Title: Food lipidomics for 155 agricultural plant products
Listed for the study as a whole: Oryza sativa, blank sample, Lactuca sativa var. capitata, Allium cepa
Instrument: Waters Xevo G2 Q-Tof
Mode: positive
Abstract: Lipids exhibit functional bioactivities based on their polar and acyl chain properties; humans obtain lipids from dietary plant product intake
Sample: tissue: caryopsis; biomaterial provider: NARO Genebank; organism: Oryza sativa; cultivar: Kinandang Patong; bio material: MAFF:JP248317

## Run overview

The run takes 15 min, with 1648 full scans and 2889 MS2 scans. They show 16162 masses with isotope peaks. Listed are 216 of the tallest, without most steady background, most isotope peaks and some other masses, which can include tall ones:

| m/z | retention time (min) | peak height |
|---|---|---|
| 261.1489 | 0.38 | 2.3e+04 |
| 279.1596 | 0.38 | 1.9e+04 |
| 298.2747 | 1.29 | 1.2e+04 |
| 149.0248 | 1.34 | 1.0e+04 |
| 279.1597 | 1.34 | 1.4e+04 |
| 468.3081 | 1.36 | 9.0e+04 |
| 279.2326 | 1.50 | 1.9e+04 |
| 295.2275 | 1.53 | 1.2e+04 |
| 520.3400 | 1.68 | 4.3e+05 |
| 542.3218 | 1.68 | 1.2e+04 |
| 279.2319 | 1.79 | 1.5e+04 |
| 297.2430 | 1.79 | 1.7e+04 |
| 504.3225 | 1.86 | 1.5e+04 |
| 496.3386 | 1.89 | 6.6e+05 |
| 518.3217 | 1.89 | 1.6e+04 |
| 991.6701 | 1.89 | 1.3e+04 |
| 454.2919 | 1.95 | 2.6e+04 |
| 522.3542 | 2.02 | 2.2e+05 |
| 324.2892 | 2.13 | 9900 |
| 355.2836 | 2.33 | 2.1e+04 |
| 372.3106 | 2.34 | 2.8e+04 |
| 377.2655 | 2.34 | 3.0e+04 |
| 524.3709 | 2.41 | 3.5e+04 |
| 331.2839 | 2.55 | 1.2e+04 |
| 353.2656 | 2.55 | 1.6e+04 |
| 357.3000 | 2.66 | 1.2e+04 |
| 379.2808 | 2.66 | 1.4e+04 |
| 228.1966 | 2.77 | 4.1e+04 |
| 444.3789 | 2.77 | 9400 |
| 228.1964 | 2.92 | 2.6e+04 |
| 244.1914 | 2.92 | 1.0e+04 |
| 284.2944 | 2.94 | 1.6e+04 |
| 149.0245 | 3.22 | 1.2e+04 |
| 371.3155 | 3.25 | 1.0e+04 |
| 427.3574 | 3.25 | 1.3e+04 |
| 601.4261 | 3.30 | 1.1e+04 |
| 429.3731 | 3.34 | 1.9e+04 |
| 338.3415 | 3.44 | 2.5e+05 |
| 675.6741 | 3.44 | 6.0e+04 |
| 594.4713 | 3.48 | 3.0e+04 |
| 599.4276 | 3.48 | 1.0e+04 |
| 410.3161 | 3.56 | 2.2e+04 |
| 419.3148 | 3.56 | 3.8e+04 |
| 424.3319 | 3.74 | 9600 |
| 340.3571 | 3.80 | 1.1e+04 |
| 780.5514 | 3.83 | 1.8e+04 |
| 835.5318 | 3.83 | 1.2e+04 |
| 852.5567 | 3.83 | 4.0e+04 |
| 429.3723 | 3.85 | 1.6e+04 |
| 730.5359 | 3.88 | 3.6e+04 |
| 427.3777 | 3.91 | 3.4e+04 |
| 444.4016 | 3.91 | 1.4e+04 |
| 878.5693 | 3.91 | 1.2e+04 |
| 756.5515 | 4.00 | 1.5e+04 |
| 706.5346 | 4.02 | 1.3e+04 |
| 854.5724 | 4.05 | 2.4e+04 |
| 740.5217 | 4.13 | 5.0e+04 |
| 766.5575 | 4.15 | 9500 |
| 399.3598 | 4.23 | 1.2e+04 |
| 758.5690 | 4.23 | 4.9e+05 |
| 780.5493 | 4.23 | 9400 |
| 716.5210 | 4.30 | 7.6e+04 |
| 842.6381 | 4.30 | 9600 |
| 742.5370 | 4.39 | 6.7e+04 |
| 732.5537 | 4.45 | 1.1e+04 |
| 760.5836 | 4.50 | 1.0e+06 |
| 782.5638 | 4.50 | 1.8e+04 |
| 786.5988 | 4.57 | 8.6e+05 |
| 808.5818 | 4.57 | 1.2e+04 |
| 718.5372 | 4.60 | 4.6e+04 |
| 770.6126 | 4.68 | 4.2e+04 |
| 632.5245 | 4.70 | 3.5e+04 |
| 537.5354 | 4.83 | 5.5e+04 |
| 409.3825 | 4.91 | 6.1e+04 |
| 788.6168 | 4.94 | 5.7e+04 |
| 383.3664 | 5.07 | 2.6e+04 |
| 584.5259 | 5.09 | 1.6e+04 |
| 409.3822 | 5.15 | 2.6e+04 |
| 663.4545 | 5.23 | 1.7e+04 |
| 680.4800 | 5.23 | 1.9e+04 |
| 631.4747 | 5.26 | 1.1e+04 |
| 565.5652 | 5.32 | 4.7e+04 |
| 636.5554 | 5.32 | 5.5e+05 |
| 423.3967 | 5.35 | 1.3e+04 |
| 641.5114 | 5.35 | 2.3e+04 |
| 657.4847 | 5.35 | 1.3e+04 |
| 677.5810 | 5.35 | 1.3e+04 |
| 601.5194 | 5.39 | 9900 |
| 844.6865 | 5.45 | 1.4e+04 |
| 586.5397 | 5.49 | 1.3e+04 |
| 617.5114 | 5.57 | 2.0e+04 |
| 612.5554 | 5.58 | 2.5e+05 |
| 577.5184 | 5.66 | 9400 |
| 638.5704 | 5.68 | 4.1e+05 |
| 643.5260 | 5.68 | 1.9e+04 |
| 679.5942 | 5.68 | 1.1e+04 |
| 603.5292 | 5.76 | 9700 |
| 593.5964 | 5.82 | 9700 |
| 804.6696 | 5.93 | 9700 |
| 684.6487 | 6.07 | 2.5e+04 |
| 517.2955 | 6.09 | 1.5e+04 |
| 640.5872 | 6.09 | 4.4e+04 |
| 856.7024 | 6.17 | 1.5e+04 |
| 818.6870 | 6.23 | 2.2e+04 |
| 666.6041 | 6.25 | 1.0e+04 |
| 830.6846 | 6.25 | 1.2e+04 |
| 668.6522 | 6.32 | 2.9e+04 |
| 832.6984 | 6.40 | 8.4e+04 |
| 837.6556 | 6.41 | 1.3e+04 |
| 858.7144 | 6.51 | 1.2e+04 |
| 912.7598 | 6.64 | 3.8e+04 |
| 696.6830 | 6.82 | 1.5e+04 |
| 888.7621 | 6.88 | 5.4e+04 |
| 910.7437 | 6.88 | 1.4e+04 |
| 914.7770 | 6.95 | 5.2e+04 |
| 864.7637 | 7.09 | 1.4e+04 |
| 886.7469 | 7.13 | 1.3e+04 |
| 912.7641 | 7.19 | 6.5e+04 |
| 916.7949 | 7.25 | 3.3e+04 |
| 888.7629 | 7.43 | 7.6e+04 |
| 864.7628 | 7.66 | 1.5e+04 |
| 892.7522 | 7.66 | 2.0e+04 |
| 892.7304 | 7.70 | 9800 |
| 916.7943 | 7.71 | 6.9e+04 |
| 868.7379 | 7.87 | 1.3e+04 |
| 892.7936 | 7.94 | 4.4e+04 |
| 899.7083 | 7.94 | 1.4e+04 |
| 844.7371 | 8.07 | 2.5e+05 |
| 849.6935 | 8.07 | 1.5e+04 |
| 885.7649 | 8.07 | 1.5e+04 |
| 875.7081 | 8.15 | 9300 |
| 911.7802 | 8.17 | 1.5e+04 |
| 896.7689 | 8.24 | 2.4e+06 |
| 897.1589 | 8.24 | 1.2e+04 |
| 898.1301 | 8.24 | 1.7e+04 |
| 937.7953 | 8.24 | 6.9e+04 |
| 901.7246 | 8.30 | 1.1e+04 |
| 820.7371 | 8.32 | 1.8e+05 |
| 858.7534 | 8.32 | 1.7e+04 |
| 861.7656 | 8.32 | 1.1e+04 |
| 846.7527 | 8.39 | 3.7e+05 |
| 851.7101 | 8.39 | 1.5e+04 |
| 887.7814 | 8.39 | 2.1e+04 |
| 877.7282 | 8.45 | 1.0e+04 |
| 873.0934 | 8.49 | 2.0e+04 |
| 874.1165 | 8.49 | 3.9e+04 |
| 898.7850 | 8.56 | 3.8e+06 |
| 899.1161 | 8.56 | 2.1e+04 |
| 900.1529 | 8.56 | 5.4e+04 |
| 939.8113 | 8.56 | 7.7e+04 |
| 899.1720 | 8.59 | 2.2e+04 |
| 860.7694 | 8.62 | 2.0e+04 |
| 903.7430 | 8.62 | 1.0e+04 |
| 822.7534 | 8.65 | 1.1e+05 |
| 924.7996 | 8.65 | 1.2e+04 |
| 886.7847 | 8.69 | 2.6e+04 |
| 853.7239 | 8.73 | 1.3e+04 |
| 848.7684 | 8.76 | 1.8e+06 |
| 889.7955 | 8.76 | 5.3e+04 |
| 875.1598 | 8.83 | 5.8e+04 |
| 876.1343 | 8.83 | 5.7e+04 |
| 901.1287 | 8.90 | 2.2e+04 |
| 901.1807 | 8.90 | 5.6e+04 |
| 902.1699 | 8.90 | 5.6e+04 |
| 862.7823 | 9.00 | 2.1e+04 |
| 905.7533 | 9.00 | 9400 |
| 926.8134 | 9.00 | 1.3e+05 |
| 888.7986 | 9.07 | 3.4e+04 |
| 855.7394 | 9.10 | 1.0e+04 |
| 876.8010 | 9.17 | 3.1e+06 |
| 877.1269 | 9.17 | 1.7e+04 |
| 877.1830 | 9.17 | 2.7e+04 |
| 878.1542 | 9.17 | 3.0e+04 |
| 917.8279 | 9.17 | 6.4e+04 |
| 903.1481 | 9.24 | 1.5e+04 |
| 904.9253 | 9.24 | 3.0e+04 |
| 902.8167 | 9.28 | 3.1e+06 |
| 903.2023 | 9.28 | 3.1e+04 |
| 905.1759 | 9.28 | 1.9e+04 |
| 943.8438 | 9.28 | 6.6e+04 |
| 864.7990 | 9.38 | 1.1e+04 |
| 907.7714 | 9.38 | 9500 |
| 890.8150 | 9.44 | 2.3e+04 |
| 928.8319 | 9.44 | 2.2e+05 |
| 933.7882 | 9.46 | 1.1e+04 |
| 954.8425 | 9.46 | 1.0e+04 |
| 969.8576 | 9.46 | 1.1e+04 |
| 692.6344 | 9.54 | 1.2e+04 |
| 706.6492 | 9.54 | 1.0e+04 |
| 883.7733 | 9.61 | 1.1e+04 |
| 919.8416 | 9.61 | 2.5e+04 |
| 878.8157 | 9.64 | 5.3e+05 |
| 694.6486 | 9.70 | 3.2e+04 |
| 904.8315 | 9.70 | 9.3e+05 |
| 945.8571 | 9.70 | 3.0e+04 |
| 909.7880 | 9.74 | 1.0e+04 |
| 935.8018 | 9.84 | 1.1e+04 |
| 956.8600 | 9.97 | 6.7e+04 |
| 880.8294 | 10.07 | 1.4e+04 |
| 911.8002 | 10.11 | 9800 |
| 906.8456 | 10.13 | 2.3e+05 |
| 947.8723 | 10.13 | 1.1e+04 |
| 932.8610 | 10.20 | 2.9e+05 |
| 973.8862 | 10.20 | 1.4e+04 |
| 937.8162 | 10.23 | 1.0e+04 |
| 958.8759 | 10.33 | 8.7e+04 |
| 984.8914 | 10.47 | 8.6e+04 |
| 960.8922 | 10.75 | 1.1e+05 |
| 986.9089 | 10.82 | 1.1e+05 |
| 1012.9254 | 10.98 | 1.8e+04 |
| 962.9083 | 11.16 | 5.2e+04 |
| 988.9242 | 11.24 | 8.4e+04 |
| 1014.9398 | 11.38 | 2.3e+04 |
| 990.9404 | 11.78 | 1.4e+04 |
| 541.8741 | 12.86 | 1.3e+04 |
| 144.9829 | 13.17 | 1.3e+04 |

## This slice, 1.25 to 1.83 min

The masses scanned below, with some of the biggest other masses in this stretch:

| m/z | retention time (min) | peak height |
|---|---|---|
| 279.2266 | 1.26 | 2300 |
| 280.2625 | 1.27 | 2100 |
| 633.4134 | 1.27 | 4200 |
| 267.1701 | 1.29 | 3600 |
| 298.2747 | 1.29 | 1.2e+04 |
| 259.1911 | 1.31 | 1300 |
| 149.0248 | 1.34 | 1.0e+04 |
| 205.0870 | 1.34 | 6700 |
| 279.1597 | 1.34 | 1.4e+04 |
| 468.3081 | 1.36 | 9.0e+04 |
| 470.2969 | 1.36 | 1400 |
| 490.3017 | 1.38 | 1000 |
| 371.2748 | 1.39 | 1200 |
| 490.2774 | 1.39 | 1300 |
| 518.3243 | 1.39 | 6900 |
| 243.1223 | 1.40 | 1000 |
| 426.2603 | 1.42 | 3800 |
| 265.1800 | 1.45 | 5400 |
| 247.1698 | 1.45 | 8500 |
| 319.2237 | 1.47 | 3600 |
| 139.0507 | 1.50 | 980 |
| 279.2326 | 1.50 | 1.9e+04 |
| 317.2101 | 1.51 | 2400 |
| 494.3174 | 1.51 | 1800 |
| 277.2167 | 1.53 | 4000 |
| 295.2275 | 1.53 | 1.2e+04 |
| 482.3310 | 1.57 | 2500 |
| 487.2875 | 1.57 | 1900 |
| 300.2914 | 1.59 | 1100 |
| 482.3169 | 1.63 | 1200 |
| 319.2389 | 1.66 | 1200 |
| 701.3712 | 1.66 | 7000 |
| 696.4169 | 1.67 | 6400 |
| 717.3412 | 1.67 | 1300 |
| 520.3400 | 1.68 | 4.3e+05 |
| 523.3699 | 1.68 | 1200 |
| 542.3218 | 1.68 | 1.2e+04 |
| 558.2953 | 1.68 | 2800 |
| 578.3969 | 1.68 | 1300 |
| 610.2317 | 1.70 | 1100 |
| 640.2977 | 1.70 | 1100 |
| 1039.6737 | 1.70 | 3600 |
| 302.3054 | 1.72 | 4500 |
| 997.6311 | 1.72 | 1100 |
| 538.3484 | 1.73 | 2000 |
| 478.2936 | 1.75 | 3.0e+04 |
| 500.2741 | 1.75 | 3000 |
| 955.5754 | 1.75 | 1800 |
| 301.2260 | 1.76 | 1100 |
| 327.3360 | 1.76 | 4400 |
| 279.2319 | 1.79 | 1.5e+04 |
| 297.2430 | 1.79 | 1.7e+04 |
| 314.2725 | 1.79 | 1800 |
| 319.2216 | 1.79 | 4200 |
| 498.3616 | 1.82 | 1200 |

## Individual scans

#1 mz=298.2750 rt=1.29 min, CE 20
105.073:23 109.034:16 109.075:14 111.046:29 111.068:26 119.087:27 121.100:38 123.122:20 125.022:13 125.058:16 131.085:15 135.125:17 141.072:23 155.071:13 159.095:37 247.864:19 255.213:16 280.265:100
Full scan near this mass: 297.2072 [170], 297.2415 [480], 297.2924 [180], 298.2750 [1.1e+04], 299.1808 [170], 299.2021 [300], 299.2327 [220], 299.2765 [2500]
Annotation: Ion formula C18H36NO2+; adduct and structure open. This scan alone may not settle the call.

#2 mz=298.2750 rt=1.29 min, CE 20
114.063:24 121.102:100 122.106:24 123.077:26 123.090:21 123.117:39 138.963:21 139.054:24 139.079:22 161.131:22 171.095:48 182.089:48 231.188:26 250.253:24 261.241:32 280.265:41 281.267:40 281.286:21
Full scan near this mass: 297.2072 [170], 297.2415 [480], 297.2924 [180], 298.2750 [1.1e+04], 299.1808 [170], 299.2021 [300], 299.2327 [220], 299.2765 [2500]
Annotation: Ion formula C18H36NO2+; adduct and structure open. This scan alone may not settle the call. Much of the strong signal is not assigned to this ion.

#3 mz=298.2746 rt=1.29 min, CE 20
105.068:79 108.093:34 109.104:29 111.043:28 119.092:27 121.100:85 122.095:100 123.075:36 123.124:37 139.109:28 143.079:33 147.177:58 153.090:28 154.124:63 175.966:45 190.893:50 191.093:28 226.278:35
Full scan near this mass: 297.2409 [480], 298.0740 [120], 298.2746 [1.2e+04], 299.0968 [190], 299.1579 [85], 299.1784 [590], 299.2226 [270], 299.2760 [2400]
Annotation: Tentative composition C18H36NO2+. This scan alone may not settle the call. Much of the strong signal is not assigned to this ion.

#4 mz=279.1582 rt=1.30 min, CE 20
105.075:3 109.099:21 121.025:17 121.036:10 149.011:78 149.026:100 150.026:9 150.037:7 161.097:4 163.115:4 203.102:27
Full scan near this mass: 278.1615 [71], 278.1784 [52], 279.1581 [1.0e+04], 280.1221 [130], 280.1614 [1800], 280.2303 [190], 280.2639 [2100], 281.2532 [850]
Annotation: Ion formula C16H23O4+; adduct and structure open. Much of the strong signal is not assigned to this ion.

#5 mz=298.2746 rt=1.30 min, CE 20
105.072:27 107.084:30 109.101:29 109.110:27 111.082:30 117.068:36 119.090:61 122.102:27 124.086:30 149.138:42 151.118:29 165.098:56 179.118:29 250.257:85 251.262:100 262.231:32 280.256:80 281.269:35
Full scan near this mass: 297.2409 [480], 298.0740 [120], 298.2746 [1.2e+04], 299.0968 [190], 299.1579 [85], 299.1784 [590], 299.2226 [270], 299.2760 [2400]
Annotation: Tentative composition C18H36NO2+. Much of the strong signal is not assigned to this ion.

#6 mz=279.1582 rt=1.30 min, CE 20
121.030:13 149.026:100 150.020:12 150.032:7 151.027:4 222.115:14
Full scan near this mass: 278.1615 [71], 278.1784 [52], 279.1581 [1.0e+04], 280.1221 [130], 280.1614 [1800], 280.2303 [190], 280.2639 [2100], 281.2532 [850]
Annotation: Ion formula C16H23O4+; adduct and structure open. This scan alone may not settle the call. Much of the strong signal is not assigned to this ion.

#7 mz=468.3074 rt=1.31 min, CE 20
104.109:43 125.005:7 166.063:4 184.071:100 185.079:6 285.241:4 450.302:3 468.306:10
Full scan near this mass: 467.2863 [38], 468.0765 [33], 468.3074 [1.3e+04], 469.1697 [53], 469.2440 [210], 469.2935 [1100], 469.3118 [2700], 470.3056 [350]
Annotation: Tentative composition C22H47NO7P+. This scan alone may not settle the call.

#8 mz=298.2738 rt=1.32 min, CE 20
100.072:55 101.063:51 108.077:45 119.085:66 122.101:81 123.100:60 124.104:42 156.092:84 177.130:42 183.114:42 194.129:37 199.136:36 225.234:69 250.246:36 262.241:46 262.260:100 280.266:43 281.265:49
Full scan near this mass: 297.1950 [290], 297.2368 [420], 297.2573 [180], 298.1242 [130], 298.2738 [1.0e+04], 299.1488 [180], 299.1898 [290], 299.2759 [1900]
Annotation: Tentative composition C18H36NO2+. Much of the strong signal is not assigned to this ion.

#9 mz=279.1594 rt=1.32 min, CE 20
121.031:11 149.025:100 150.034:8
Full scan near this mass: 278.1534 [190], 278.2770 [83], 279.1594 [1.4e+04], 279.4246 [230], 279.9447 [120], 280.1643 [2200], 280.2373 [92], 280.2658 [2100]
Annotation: C16H23O4+; most likely C16H22O4 as [M+H]+. No structure assigned. This scan alone may not settle the call.
Fragment ions: 149.025 C8H5O3+
Chance of each structure for C16H22O4 [M+H]+: Octyl hydrogen phthalate, CCCCCCCCOC(=O)c1ccccc1C(=O)O (17%) | Dibutyl phthalate, CCCCOC(=O)c1ccccc1C(=O)OCCCC (9%) | Diisobutyl phthalate, CC(C)COC(=O)c1ccccc1C(=O)OCC(C)C (4%) | none of these (70%)

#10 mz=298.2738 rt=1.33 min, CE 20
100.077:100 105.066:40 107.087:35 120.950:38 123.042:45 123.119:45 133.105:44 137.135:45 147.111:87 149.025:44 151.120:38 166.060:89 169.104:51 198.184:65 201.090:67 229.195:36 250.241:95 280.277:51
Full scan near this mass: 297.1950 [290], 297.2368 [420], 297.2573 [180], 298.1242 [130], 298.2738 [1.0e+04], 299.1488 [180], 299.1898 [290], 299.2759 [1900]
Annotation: Ion formula C18H36NO2+; adduct and structure open. Much of the strong signal is not assigned to this ion.

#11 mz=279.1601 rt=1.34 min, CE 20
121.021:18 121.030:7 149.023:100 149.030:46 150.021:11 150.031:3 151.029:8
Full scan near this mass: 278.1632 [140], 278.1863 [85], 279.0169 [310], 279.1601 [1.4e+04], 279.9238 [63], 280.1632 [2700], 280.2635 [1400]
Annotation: Ion formula C16H23O4+; adduct and structure open. This scan alone may not settle the call.

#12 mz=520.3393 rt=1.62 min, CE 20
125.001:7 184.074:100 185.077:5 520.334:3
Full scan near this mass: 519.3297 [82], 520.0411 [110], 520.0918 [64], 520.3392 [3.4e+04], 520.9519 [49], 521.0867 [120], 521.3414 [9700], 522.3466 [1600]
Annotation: Probably LPC 18:2, C26H50NO7P, as [M+H]+.
Fragment ions: 184.074 C5H15NO4P+ | 125.001 C2H6O4P+

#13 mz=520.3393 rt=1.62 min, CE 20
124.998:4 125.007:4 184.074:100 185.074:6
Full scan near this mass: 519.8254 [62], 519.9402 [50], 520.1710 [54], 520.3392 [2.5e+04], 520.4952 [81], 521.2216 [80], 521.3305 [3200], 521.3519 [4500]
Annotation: C26H51NO7P+; most likely C26H50NO7P as [M+H]+. No structure assigned.
Fragment ions: 184.074 C5H15NO4P+

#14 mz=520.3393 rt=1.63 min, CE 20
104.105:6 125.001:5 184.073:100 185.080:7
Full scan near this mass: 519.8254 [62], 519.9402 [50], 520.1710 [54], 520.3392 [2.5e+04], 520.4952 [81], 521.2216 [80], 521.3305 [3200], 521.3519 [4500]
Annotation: Ion formula C26H51NO7P+; adduct and structure open. This scan alone may not settle the call.

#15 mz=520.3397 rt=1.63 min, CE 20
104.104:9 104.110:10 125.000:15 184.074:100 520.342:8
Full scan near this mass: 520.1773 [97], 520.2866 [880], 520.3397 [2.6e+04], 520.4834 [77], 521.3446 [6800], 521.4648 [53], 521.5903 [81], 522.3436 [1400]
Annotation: C26H51NO7P+; most likely C26H50NO7P as [M+H]+. No structure assigned.
Fragment ions: 520.342 C26H51NO7P+ (precursor) | 184.074 C5H15NO4P+ | 125.000 C2H6O4P+

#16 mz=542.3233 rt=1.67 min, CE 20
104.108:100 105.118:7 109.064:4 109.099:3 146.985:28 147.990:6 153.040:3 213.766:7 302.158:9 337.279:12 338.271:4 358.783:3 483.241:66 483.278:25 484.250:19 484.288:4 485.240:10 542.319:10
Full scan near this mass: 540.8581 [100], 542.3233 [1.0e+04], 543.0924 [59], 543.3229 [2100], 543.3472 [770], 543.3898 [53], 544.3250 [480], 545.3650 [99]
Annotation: Comes out with scan 12, and the two masses fit one molecule, C26H50NO7P, as [M+H]+ there and [M+Na]+ here. So this ion is probably C26H50NNaO7P+.
Fragment ions: 542.319 C26H50NNaO7P+ (precursor) | 338.271 C20H36NO3+ | 337.279 C24H35N+• | 146.985 C4H4O4P+ | 109.064 C5H10NaO+ | 104.108 C5H14NO+

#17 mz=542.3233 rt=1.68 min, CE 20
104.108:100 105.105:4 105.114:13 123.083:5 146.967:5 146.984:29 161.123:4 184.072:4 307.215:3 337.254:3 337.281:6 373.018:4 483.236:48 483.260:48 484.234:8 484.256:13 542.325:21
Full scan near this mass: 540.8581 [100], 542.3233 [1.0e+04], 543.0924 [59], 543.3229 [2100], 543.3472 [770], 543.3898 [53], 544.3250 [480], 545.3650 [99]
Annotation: Comes out with scan 12, and together they fit one molecule, C26H50NO7P, as [M+H]+ there and [M+Na]+ here. That would make the ion C26H50NNaO7P+.
Fragment ions: 542.325 C26H50NNaO7P+ (precursor) | 146.984 C2H5NaO4P+ | 104.108 C5H14NO+

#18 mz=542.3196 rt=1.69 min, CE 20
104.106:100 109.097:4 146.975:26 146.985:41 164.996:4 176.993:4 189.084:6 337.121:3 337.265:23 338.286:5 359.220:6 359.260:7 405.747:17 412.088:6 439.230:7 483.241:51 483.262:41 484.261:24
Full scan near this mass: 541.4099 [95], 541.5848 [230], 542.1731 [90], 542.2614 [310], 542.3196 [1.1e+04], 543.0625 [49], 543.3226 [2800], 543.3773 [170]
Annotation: Comes out with scan 12, and together they fit one molecule, C26H50NO7P, as [M+H]+ there and [M+Na]+ here. From this scan alone: Tentative composition C28H49NO7P+. This scan alone may not settle the call.

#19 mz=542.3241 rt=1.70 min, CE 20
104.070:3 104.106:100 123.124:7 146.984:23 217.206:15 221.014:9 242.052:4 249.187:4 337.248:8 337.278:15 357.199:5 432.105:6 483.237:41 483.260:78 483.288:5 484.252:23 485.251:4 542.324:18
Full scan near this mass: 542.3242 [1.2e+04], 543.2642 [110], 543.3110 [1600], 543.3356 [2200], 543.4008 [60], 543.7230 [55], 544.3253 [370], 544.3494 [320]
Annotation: Elutes with scan 12, and together they fit one molecule, C26H50NO7P, as [M+H]+ there and [M+Na]+ here. From this scan alone: Tentative composition C28H49NO7P+. This scan alone may not settle the call.

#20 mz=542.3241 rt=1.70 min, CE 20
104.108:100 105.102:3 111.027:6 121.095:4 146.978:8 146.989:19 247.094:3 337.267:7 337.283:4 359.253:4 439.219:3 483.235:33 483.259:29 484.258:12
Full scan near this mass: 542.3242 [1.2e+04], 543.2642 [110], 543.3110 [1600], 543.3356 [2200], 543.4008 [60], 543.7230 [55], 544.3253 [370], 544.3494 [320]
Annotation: Comes out with scan 12, and the two masses fit one molecule, C26H50NO7P, as [M+H]+ there and [M+Na]+ here. Without that clue: A weak lead: LPC 20:5, C28H48NO7P, [M+H]+. This scan alone may not settle the call.
Fragment ions: 104.108 C5H14NO+

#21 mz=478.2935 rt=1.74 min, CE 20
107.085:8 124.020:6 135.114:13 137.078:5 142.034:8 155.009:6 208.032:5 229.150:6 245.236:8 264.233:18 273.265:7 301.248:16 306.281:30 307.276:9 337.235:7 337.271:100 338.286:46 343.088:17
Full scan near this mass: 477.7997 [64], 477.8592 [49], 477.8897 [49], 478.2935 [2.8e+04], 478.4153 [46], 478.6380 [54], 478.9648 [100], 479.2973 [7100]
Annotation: Ion formula C23H45NO7P+; adduct and structure open. This scan alone may not settle the call.

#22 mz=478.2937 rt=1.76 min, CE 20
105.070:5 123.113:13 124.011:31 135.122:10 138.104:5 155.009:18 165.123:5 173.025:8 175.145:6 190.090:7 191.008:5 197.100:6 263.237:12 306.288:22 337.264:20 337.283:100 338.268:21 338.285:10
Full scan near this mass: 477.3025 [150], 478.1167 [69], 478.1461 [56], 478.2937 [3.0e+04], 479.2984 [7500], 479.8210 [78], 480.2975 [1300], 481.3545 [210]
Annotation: Tentative composition C23H45NO7P+.

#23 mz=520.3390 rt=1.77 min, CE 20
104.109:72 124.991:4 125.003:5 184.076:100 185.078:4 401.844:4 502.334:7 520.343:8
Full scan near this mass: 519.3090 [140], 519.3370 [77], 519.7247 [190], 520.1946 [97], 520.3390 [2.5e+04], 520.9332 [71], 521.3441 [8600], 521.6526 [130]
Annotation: C26H51NO7P+; most likely C26H50NO7P as [M+H]+. No structure assigned. This scan alone may not settle the call.
Fragment ions: 520.343 C26H51NO7P+ (precursor) | 502.334 C26H49NO6P+ | 184.076 C12H10NO+

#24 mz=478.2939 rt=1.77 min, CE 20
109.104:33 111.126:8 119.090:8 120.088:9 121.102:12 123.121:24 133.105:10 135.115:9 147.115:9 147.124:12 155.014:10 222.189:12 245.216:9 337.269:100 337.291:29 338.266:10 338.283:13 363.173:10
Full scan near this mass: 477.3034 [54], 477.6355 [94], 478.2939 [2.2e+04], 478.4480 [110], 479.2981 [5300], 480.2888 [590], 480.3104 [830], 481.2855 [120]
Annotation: A weak lead: LPE 18:2, C23H44NO7P, [M+H]+.
Fragment ions: 338.283 C17H41NO3P+ | 121.102 C9H13+

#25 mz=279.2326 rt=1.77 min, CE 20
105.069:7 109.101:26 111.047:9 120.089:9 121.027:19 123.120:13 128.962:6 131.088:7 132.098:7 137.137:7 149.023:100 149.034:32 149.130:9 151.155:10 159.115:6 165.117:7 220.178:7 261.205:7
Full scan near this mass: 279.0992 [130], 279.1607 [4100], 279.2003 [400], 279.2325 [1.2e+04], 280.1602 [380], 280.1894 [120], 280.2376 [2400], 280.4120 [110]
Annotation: Tentative composition C18H31O2+. Another ion of the same compound would help confirm this. Much of the strong signal is not assigned to this ion.

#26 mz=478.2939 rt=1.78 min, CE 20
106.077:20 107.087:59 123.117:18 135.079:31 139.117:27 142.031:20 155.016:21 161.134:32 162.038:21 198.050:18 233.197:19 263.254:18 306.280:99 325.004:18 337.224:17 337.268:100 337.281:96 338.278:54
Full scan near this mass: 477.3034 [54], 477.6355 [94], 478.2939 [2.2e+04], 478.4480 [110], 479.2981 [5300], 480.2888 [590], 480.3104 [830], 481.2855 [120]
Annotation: Ion formula C23H45NO7P+; adduct and structure open. This scan alone may not settle the call.

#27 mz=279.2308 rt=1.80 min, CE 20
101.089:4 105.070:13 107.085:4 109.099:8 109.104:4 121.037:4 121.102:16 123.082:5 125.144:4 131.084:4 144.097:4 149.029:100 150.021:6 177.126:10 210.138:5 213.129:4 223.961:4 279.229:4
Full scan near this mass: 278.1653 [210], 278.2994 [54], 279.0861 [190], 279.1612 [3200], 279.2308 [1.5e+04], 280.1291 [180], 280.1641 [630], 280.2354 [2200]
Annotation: Tentative composition C18H31O2+. Another ion of the same compound would help confirm this. Much of the strong signal is not assigned to this ion.

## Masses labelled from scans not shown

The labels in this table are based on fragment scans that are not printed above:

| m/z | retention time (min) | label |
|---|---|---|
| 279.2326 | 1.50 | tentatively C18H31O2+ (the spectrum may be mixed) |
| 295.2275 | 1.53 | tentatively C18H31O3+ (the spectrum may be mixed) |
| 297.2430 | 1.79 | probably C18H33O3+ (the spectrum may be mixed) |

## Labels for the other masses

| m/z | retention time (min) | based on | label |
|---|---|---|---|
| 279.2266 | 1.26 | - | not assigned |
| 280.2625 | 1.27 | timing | probably an in-source fragment of the molecule that gives 298.2747 (C18H36NO2+) |
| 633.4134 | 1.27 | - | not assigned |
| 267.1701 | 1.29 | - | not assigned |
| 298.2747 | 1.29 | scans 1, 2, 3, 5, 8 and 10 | probably C18H36NO2+ |
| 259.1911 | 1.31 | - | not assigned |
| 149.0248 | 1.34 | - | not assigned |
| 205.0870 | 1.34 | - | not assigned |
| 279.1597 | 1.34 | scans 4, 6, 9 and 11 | probably C16H22O4 [M+H]+ |
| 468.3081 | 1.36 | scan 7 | tentatively C22H47NO7P+ |
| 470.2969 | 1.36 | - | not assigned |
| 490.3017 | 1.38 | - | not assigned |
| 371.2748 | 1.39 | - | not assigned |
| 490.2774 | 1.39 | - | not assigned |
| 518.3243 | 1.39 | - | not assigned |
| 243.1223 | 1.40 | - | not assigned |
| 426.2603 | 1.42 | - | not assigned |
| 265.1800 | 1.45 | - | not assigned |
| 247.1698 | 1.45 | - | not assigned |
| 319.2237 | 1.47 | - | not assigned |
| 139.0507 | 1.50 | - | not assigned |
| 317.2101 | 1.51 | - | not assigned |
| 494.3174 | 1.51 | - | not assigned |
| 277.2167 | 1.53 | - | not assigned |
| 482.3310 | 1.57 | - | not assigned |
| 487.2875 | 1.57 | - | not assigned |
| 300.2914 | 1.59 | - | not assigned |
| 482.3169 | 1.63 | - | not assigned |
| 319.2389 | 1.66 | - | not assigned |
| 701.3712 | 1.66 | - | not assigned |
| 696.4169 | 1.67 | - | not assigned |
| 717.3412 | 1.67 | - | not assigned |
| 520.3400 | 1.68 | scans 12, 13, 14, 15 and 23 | likely LPC 18:2, C26H50NO7P [M+H]+ |
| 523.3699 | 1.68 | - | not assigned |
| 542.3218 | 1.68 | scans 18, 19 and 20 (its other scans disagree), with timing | tentatively LPC 20:5, C28H48NO7P [M+H]+, though it may just be [M+Na]+ of the molecule that gives 520.3400 (likely LPC 18:2) |
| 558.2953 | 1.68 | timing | probably [M+K]+ of the molecule that gives 520.3400 (likely LPC 18:2) |
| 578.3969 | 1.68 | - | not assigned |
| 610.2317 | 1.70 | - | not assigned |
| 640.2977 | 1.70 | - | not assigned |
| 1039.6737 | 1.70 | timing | probably [2M+H]+ of the molecule that gives 520.3400 (likely LPC 18:2) |
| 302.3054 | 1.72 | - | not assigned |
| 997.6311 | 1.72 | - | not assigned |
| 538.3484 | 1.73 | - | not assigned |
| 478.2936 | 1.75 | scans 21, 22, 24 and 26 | tentatively LPE 18:2, C23H44NO7P [M+H]+ |
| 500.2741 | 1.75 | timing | probably [M+Na]+ of the molecule that gives 478.2936 (tentatively LPE 18:2) |
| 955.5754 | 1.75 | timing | probably [2M+H]+ of the molecule that gives 478.2936 (tentatively LPE 18:2) |
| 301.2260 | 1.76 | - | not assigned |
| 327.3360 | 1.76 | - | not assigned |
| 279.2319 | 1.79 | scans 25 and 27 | tentatively C18H31O2+ (the spectrum may be mixed) |
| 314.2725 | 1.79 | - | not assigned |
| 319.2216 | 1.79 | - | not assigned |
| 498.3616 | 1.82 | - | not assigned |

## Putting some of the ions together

- At 1.68 min, 3 masses probably come from one molecule, likely LPC 18:2 (C26H50NO7P): 520.3400 [M+H]+, 558.2953 [M+K]+ and 1039.6737 [2M+H]+.
- At 1.75 min, 3 masses probably come from one molecule, tentatively LPE 18:2 (C23H44NO7P): 478.2936 [M+H]+, 500.2741 [M+Na]+ and 955.5754 [2M+H]+.